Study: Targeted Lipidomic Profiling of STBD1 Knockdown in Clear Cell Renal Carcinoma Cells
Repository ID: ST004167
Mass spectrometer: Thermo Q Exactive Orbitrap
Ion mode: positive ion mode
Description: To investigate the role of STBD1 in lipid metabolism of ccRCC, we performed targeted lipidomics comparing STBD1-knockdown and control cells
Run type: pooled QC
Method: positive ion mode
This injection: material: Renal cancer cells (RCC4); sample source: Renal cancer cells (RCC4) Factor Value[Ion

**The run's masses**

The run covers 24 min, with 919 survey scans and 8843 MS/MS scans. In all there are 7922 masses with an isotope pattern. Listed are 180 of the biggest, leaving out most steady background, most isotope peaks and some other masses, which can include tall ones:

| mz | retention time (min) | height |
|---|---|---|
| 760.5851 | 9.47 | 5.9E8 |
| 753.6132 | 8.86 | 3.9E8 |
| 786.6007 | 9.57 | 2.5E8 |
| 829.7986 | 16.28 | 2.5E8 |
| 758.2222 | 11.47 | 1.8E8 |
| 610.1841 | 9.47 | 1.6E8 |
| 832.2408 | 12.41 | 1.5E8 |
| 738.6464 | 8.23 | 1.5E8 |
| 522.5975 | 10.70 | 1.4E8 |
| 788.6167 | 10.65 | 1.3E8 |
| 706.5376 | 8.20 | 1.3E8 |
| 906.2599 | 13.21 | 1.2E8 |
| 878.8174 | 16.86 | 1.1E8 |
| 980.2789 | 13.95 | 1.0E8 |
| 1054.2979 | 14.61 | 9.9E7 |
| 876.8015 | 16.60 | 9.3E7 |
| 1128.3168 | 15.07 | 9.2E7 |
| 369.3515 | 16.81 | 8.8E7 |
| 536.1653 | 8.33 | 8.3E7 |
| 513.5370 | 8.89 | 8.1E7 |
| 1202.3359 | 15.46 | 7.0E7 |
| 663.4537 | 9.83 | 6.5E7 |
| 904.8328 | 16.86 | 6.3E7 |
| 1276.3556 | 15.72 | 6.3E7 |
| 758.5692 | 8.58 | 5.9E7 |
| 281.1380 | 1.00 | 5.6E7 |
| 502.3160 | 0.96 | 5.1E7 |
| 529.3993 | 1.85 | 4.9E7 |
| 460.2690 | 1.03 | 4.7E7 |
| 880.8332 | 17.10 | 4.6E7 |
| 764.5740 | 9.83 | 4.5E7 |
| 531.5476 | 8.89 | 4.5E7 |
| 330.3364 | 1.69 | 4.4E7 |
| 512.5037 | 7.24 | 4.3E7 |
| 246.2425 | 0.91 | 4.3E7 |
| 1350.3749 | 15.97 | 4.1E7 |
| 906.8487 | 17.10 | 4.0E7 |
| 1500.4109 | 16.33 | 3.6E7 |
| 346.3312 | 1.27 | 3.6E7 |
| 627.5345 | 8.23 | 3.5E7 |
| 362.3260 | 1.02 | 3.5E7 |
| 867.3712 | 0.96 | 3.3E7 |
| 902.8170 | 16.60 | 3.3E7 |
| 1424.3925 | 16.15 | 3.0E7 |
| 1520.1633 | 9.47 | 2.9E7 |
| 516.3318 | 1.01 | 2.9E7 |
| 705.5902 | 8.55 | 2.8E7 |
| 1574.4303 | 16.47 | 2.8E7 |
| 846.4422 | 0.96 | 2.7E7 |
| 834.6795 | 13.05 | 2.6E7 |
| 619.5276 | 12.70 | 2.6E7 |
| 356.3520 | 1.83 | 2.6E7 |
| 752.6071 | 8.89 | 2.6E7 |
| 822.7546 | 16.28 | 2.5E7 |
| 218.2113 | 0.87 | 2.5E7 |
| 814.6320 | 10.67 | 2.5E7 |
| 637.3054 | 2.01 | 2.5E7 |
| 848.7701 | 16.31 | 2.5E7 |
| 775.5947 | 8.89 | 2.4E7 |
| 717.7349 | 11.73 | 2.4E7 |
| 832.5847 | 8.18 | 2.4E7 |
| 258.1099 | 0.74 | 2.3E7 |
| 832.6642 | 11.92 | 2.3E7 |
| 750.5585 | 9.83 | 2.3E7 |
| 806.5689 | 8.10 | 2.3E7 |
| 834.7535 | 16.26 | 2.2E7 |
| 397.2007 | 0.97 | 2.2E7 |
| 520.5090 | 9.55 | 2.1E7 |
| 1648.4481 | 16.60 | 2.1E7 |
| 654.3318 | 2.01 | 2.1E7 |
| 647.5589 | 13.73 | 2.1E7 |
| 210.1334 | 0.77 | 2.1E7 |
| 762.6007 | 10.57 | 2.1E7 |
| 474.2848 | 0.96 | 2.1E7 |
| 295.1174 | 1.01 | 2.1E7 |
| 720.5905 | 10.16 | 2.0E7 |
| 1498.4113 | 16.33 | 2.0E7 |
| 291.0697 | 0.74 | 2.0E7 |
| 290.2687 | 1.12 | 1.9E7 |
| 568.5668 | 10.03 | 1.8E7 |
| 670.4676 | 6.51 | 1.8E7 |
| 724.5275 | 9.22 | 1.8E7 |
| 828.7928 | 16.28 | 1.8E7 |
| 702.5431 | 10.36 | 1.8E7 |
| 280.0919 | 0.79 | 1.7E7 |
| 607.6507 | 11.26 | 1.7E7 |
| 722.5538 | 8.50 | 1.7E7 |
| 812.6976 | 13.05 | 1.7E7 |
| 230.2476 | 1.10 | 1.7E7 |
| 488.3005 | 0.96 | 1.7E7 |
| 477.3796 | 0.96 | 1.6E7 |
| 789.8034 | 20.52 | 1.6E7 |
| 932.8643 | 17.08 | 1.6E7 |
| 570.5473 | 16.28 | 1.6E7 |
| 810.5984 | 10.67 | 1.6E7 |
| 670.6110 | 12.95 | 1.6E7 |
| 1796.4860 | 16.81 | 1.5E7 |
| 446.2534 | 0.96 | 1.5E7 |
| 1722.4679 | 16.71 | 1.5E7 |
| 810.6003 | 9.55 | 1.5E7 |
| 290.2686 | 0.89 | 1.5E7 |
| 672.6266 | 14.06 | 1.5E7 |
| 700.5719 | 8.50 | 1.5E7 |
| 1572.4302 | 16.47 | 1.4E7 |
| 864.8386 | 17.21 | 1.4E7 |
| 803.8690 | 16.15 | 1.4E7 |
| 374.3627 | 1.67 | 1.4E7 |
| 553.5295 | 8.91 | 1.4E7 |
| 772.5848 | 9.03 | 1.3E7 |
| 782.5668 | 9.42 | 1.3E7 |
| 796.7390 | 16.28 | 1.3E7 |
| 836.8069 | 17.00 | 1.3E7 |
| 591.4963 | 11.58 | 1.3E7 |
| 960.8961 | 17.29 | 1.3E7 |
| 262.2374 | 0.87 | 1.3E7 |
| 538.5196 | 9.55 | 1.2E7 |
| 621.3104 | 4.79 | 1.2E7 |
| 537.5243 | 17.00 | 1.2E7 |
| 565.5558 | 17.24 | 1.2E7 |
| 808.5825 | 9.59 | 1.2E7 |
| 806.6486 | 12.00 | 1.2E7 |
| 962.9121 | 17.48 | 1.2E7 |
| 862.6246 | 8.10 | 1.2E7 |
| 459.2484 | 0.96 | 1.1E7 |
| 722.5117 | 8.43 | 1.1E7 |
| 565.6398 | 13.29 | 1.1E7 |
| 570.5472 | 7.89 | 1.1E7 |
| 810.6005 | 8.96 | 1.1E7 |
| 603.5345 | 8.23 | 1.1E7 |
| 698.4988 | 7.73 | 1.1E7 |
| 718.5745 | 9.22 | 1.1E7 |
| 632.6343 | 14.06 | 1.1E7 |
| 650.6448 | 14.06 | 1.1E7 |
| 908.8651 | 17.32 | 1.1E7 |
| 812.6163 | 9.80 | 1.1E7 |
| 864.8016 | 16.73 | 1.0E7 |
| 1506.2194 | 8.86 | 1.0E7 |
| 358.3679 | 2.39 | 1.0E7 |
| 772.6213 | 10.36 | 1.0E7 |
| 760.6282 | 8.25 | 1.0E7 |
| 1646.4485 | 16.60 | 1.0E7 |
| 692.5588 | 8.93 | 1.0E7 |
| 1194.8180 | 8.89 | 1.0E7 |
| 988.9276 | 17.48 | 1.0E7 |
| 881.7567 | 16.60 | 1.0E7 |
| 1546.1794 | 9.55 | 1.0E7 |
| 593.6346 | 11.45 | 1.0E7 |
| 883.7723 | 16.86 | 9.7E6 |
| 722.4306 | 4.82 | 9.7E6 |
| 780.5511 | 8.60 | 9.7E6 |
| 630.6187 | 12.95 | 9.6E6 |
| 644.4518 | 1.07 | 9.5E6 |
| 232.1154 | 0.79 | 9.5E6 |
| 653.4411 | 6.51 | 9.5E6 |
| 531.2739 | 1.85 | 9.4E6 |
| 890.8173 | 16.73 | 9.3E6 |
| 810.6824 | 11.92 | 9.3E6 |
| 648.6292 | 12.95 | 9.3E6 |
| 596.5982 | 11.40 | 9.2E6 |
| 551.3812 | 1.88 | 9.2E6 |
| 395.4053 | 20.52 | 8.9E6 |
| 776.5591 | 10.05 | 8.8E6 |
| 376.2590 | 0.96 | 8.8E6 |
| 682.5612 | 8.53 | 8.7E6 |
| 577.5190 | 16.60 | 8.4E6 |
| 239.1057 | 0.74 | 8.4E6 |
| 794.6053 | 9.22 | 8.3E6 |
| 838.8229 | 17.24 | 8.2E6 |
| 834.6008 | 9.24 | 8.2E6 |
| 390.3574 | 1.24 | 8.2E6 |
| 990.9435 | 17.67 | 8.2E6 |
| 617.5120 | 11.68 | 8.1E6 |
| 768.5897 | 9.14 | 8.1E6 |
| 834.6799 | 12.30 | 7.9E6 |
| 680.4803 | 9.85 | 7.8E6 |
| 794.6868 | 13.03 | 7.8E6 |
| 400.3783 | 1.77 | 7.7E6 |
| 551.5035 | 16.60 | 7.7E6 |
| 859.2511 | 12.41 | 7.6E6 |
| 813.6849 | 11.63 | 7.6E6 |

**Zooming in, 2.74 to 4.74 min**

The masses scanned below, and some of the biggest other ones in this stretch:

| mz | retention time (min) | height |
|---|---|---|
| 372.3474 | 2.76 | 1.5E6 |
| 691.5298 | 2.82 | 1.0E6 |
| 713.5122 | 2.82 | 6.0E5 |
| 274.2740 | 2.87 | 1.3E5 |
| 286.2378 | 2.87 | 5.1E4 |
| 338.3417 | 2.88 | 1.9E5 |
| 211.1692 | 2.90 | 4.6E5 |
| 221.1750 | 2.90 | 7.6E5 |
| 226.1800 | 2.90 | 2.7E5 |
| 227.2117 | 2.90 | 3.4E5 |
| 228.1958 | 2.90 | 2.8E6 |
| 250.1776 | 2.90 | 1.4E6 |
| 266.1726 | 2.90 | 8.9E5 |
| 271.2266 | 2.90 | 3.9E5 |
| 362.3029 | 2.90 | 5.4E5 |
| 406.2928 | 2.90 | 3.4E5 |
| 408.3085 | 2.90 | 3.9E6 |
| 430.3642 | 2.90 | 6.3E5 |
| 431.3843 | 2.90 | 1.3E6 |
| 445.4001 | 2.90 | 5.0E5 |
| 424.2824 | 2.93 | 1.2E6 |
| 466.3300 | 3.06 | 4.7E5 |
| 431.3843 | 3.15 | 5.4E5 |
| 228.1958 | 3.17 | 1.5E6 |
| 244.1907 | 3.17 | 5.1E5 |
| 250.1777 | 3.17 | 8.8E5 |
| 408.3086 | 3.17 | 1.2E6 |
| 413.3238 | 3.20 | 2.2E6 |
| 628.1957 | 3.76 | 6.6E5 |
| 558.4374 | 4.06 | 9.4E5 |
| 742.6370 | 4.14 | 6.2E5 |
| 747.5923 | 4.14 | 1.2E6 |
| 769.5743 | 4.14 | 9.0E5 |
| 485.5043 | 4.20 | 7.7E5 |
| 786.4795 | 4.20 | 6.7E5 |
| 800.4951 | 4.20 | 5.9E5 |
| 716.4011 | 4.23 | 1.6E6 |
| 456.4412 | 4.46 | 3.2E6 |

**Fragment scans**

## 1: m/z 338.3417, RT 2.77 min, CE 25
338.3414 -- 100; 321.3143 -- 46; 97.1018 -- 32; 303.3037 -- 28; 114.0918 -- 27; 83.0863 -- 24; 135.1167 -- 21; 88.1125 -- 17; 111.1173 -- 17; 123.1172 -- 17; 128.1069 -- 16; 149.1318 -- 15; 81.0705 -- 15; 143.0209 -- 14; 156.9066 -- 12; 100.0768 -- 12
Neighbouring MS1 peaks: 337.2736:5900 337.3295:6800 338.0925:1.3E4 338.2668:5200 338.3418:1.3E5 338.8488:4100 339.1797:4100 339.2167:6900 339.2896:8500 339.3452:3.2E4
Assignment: Ion formula C22H44NO+; adduct and structure open. (p = 0.98).
Peaks:
m/z 338.3414 C22H44NO+ (precursor)
m/z 135.1167 C10H15+
m/z 128.1069 C7H14NO+
m/z 123.1172 C9H15+
m/z 114.0918 C6H12NO+
m/z 111.1173 C8H15+
m/z 100.0768 C5H10NO+
m/z 97.1018 C7H13+
m/z 88.1125 C5H14N+
m/z 83.0863 C6H11+
m/z 81.0705 C6H9+

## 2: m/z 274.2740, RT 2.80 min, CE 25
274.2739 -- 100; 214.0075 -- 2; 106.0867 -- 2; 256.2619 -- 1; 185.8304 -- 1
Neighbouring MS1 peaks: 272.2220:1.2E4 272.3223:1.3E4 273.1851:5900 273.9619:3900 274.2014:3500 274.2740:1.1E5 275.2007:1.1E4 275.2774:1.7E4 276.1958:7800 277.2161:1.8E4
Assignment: Ion formula C16H36NO2+; adduct and structure open.

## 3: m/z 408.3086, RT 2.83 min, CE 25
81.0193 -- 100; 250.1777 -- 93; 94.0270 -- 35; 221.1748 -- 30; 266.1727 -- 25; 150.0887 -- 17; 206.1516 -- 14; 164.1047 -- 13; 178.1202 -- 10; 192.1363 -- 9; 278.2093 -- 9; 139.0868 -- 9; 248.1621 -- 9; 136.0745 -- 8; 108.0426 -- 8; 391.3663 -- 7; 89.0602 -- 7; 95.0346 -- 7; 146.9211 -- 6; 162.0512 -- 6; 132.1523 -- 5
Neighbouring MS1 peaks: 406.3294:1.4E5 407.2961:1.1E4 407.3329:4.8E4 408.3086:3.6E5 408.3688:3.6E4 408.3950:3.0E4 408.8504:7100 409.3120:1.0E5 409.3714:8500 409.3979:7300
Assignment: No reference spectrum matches. Formula: undetermined. Small ions: 139.0868 C7H11N2O+, 89.0602 C4H9O2+.

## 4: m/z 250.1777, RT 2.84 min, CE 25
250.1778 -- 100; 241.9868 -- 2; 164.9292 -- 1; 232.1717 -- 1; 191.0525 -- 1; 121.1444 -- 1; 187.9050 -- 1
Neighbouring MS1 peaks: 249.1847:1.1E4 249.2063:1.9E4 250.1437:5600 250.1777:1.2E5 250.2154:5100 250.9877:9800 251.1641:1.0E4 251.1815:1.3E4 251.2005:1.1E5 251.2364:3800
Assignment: Ion formula C13H25NNaO2+; adduct and structure open. This ion alone may not settle the call.

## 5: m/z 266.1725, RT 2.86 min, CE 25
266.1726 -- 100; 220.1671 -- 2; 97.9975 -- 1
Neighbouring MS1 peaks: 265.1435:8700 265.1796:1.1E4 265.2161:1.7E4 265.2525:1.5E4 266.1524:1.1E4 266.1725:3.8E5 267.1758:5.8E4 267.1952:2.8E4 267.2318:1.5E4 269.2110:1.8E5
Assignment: Ion formula C13H25NNaO3+; adduct and structure open. This ion alone may not settle the call.

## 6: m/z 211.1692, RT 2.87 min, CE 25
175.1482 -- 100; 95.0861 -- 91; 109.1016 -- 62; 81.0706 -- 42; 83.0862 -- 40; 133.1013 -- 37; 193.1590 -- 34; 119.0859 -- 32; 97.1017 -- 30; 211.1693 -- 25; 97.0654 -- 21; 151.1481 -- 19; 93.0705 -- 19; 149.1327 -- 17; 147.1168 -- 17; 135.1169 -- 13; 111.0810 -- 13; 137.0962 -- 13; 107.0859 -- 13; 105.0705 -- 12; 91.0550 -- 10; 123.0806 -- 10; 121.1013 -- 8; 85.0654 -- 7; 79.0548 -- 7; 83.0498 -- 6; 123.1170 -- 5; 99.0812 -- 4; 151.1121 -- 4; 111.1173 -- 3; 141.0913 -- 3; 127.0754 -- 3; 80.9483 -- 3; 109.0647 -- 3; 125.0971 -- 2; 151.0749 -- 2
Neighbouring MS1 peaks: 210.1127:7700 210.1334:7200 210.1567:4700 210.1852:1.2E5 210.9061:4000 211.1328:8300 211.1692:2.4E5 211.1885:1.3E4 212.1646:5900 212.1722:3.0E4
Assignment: Likely the lipid FA 13:1;O (C13H24O3, [M+H-H2O]+). (p = 0.72).
Peaks:
m/z 211.1693 C13H23O2+ (precursor)
m/z 193.1590 C13H21O+
m/z 175.1482 C13H19+
m/z 151.1481 C11H19+
m/z 149.1327 C11H17+
m/z 147.1168 C11H15+
m/z 137.0962 C9H13O+
m/z 135.1169 C10H15+
m/z 133.1013 C10H13+
m/z 123.1170 C9H15+
m/z 123.0806 C8H11O+
m/z 121.1013 C9H13+
m/z 111.0810 C7H11O+
m/z 109.1016 C8H13+
m/z 107.0859 C8H11+
m/z 105.0705 C8H9+
m/z 97.1017 C7H13+
m/z 97.0654 C6H9O+
m/z 95.0861 C7H11+
m/z 93.0705 C7H9+
m/z 91.0550 C7H7+
m/z 85.0654 C5H9O+
m/z 83.0862 C6H11+
m/z 83.0498 C5H7O+
m/z 81.0706 C6H9+
m/z 79.0548 C6H7+

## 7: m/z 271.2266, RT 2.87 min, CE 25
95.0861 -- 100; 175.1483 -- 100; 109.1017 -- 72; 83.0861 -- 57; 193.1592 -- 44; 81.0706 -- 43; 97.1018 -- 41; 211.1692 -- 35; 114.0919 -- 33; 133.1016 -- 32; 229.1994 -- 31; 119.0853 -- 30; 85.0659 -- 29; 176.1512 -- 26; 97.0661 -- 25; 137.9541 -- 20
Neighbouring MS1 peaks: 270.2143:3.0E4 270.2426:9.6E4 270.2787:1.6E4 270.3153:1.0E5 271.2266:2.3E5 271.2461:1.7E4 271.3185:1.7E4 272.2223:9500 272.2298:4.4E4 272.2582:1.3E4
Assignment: Ion C16H31O3+, likely [M+H]+ of C16H30O3; structure open. (p = 0.83).
Peaks:
m/z 211.1692 C13H23O2+
m/z 193.1592 C13H21O+
m/z 175.1483 C13H19+
m/z 133.1016 C10H13+
m/z 119.0853 C9H11+
m/z 109.1017 C8H13+
m/z 97.1018 C7H13+
m/z 97.0661 C6H9O+
m/z 95.0861 C7H11+
m/z 85.0659 C5H9O+
m/z 83.0861 C6H11+
m/z 81.0706 C6H9+

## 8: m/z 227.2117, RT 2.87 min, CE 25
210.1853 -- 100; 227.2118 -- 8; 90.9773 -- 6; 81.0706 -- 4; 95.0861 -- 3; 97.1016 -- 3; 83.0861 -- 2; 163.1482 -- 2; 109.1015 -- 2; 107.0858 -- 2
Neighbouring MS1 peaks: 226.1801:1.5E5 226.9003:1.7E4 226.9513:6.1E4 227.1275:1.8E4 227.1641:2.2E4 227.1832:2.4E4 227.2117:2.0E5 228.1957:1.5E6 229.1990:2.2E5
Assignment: A weak lead: FA 10:1 amide of 1,3-diaminopropane, C13H26N2O, [M+H]+. (p = 0.50).
Peaks:
m/z 227.2118 C13H27N2O+ (precursor)
m/z 210.1853 C13H24NO+

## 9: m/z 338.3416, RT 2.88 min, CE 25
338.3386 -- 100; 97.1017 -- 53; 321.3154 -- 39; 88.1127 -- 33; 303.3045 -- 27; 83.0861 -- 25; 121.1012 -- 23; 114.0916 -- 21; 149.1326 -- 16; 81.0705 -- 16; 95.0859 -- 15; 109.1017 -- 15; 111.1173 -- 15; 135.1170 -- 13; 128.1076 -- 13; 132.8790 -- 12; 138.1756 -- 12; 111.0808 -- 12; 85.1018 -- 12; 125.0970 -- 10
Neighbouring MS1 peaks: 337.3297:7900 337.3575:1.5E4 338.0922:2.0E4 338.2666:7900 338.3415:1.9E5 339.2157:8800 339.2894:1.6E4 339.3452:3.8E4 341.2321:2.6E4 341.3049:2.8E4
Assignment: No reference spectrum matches. Formula: undetermined. Neutral losses: NH3 to 321.3154. Small ions: 135.1170 C10H15+, 128.1076 C7H14NO+, 125.0970 C8H13O+, 121.1012 C9H13+, 114.0916 C6H12NO+, 111.1173 C8H15+, 111.0808 C7H11O+, 109.1017 C8H13+, 97.1017 C7H13+, 95.0859 C7H11+, 88.1127 C5H14N+, 85.1018 C6H13+, 83.0861 C6H11+, 81.0705 C6H9+.

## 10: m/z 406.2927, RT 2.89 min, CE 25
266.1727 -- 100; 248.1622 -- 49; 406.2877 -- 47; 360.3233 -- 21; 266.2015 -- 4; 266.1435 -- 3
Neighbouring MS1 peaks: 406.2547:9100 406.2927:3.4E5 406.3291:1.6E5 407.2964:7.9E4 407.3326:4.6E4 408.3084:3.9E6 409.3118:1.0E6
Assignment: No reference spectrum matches. Formula: undetermined.

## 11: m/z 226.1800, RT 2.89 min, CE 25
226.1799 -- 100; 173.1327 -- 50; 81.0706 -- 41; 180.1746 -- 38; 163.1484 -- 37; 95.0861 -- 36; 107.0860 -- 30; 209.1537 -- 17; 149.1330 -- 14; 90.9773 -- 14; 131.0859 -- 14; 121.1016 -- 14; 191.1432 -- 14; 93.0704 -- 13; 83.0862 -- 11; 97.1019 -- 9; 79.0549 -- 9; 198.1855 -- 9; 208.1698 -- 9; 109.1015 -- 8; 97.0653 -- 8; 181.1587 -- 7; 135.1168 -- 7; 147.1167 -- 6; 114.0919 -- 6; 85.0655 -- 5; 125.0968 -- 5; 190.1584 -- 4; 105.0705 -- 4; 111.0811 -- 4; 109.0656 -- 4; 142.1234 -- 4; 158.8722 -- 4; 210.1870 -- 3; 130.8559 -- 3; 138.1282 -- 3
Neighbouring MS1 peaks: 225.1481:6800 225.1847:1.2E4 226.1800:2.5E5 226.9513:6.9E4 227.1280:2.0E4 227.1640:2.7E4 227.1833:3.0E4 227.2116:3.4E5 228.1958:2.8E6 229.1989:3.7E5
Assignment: Ion formula C13H24NO2+; adduct and structure open. (p = 1.00).
Peaks:
m/z 226.1799 C13H24NO2+ (precursor)
m/z 209.1537 C13H21O2+
m/z 208.1698 C13H22NO+
m/z 198.1855 C12H24NO+
m/z 191.1432 C13H19O+
m/z 181.1587 C12H21O+
m/z 180.1746 C12H22N+
m/z 173.1327 C13H17+
m/z 163.1484 C12H19+
m/z 149.1330 C11H17+
m/z 147.1167 C11H15+
m/z 142.1234 C8H16NO+
m/z 138.1282 C9H16N+
m/z 135.1168 C10H15+
m/z 131.0859 C10H11+
m/z 125.0968 C8H13O+
m/z 121.1016 C9H13+
m/z 114.0919 C6H12NO+
m/z 111.0811 C7H11O+
m/z 109.1015 C8H13+
m/z 109.0656 C7H9O+
m/z 107.0860 C8H11+
m/z 105.0705 C8H9+
m/z 97.1019 C7H13+
m/z 97.0653 C6H9O+
m/z 95.0861 C7H11+
m/z 93.0704 C7H9+
m/z 85.0655 C5H9O+
m/z 83.0862 C6H11+
m/z 81.0706 C6H9+
m/z 79.0549 C6H7+

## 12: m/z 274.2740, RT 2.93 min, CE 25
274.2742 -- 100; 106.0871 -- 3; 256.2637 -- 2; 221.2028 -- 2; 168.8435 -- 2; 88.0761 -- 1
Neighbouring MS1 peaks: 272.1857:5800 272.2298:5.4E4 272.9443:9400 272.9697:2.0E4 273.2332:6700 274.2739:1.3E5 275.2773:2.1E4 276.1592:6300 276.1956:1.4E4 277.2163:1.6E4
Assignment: Likely Lauryldiethanolamine, CCCCCCCCCCCCN(CCO)CCO or a close isomer (C16H35NO2, [M+H]+). (p = 0.82).
Ranked candidates:
Lauryldiethanolamine, CCCCCCCCCCCCN(CCO)CCO as [M+H]+, p=49%
Palmitic acid, CCCCCCCCCCCCCCCC(=O)O as [M+NH4]+, p=5%
other, p=46%
Peaks:
m/z 274.2742 C16H36NO2+ (precursor)
m/z 256.2637 C16H34NO+
m/z 106.0871 C4H12NO2+
m/z 88.0761 C4H10NO+

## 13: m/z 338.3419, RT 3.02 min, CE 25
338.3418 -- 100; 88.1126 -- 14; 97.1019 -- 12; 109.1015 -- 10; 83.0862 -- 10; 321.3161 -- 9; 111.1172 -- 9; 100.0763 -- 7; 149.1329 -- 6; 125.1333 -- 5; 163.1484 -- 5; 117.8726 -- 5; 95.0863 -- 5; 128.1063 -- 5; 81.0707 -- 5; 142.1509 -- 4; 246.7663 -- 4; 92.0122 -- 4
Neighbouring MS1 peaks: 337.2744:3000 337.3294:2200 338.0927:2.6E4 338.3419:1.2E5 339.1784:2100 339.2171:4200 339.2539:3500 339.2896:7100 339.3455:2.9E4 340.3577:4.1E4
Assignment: Ion formula C22H44NO+; adduct and structure open. (p = 1.00).
Peaks:
m/z 338.3418 C22H44NO+ (precursor)
m/z 321.3161 C22H41O+
m/z 163.1484 C12H19+
m/z 149.1329 C11H17+
m/z 125.1333 C9H17+
m/z 111.1172 C8H15+
m/z 109.1015 C8H13+
m/z 100.0763 C5H10NO+
m/z 97.1019 C7H13+
m/z 95.0863 C7H11+
m/z 88.1126 C5H14N+
m/z 83.0862 C6H11+
m/z 81.0707 C6H9+

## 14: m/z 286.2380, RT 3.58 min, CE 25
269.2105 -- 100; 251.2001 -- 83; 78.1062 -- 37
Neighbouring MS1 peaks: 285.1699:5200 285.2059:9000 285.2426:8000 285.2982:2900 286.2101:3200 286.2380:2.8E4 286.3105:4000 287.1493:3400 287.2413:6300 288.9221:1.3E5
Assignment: Ion formula C16H32NO3+; adduct and structure open. This scan alone may not settle the call.

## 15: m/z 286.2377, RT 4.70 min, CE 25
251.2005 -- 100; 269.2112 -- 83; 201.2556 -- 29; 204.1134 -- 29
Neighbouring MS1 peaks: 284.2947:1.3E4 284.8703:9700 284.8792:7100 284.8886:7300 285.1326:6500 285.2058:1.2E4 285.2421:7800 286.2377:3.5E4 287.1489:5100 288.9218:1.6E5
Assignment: Ion formula C16H32NO3+; adduct and structure open.

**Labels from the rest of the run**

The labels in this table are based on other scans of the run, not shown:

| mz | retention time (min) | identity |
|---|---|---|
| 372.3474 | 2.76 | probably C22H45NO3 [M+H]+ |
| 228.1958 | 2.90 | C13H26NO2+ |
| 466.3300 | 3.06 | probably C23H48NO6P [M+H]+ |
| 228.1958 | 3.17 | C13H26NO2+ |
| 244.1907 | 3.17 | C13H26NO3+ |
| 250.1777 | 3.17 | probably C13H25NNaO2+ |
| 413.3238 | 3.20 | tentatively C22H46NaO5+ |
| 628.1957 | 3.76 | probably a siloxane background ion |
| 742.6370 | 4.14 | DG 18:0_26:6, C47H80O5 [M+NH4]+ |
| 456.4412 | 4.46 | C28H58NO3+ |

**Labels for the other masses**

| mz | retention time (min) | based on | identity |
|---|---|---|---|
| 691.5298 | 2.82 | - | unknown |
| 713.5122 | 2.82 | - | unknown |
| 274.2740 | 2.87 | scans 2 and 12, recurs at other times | likely Lauryldiethanolamine or an isomer, C16H35NO2 [M+H]+, usually a lab contaminant (perhaps background, or a peak's tail) |
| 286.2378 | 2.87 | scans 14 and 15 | probably C16H32NO3+ |
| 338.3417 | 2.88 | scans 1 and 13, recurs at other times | C22H44NO+ (perhaps background, or a peak's tail) |
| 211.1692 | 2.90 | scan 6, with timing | likely FA 13:1;O, C13H24O3 [M+H-H2O]+, though it may just be an in-source fragment of the molecule that gives 271.2266 (C16H30O3) |
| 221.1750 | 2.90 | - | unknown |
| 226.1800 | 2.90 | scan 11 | C13H24NO2+ |
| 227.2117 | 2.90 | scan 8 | tentatively FA 10:1 amide of 1,3-diaminopropane, C13H26N2O [M+H]+, usually a lab contaminant |
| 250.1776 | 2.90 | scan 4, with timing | probably [M+Na]+ of the molecule that gives 228.1958 (C13H25NO2) |
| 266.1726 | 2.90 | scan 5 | probably C13H25NNaO3+ |
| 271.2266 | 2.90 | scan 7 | probably C16H30O3 [M+H]+ |
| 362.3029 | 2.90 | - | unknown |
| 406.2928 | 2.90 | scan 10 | unknown |
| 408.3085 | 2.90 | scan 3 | unknown |
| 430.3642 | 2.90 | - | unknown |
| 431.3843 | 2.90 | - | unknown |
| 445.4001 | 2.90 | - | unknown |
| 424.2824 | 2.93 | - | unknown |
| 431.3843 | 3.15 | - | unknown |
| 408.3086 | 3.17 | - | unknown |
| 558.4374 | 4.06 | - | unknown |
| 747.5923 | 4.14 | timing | probably [M+Na]+ of the molecule that gives 742.6370 (DG 18:0_26:6) |
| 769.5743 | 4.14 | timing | probably [M+2Na-H]+ of the molecule that gives 742.6370 (DG 18:0_26:6) |
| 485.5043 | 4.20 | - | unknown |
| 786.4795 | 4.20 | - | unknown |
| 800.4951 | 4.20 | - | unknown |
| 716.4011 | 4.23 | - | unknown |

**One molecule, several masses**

- At 2.90 min, 2 masses probably come from one molecule, C13H25NO2: 228.1958 [M+H]+ and 250.1776 [M+Na]+.
- At 4.14 min, 3 masses probably come from one molecule, DG 18:0_26:6 (C47H80O5): 742.6370 [M+NH4]+, 747.5923 [M+Na]+ and 769.5743 [M+2Na-H]+.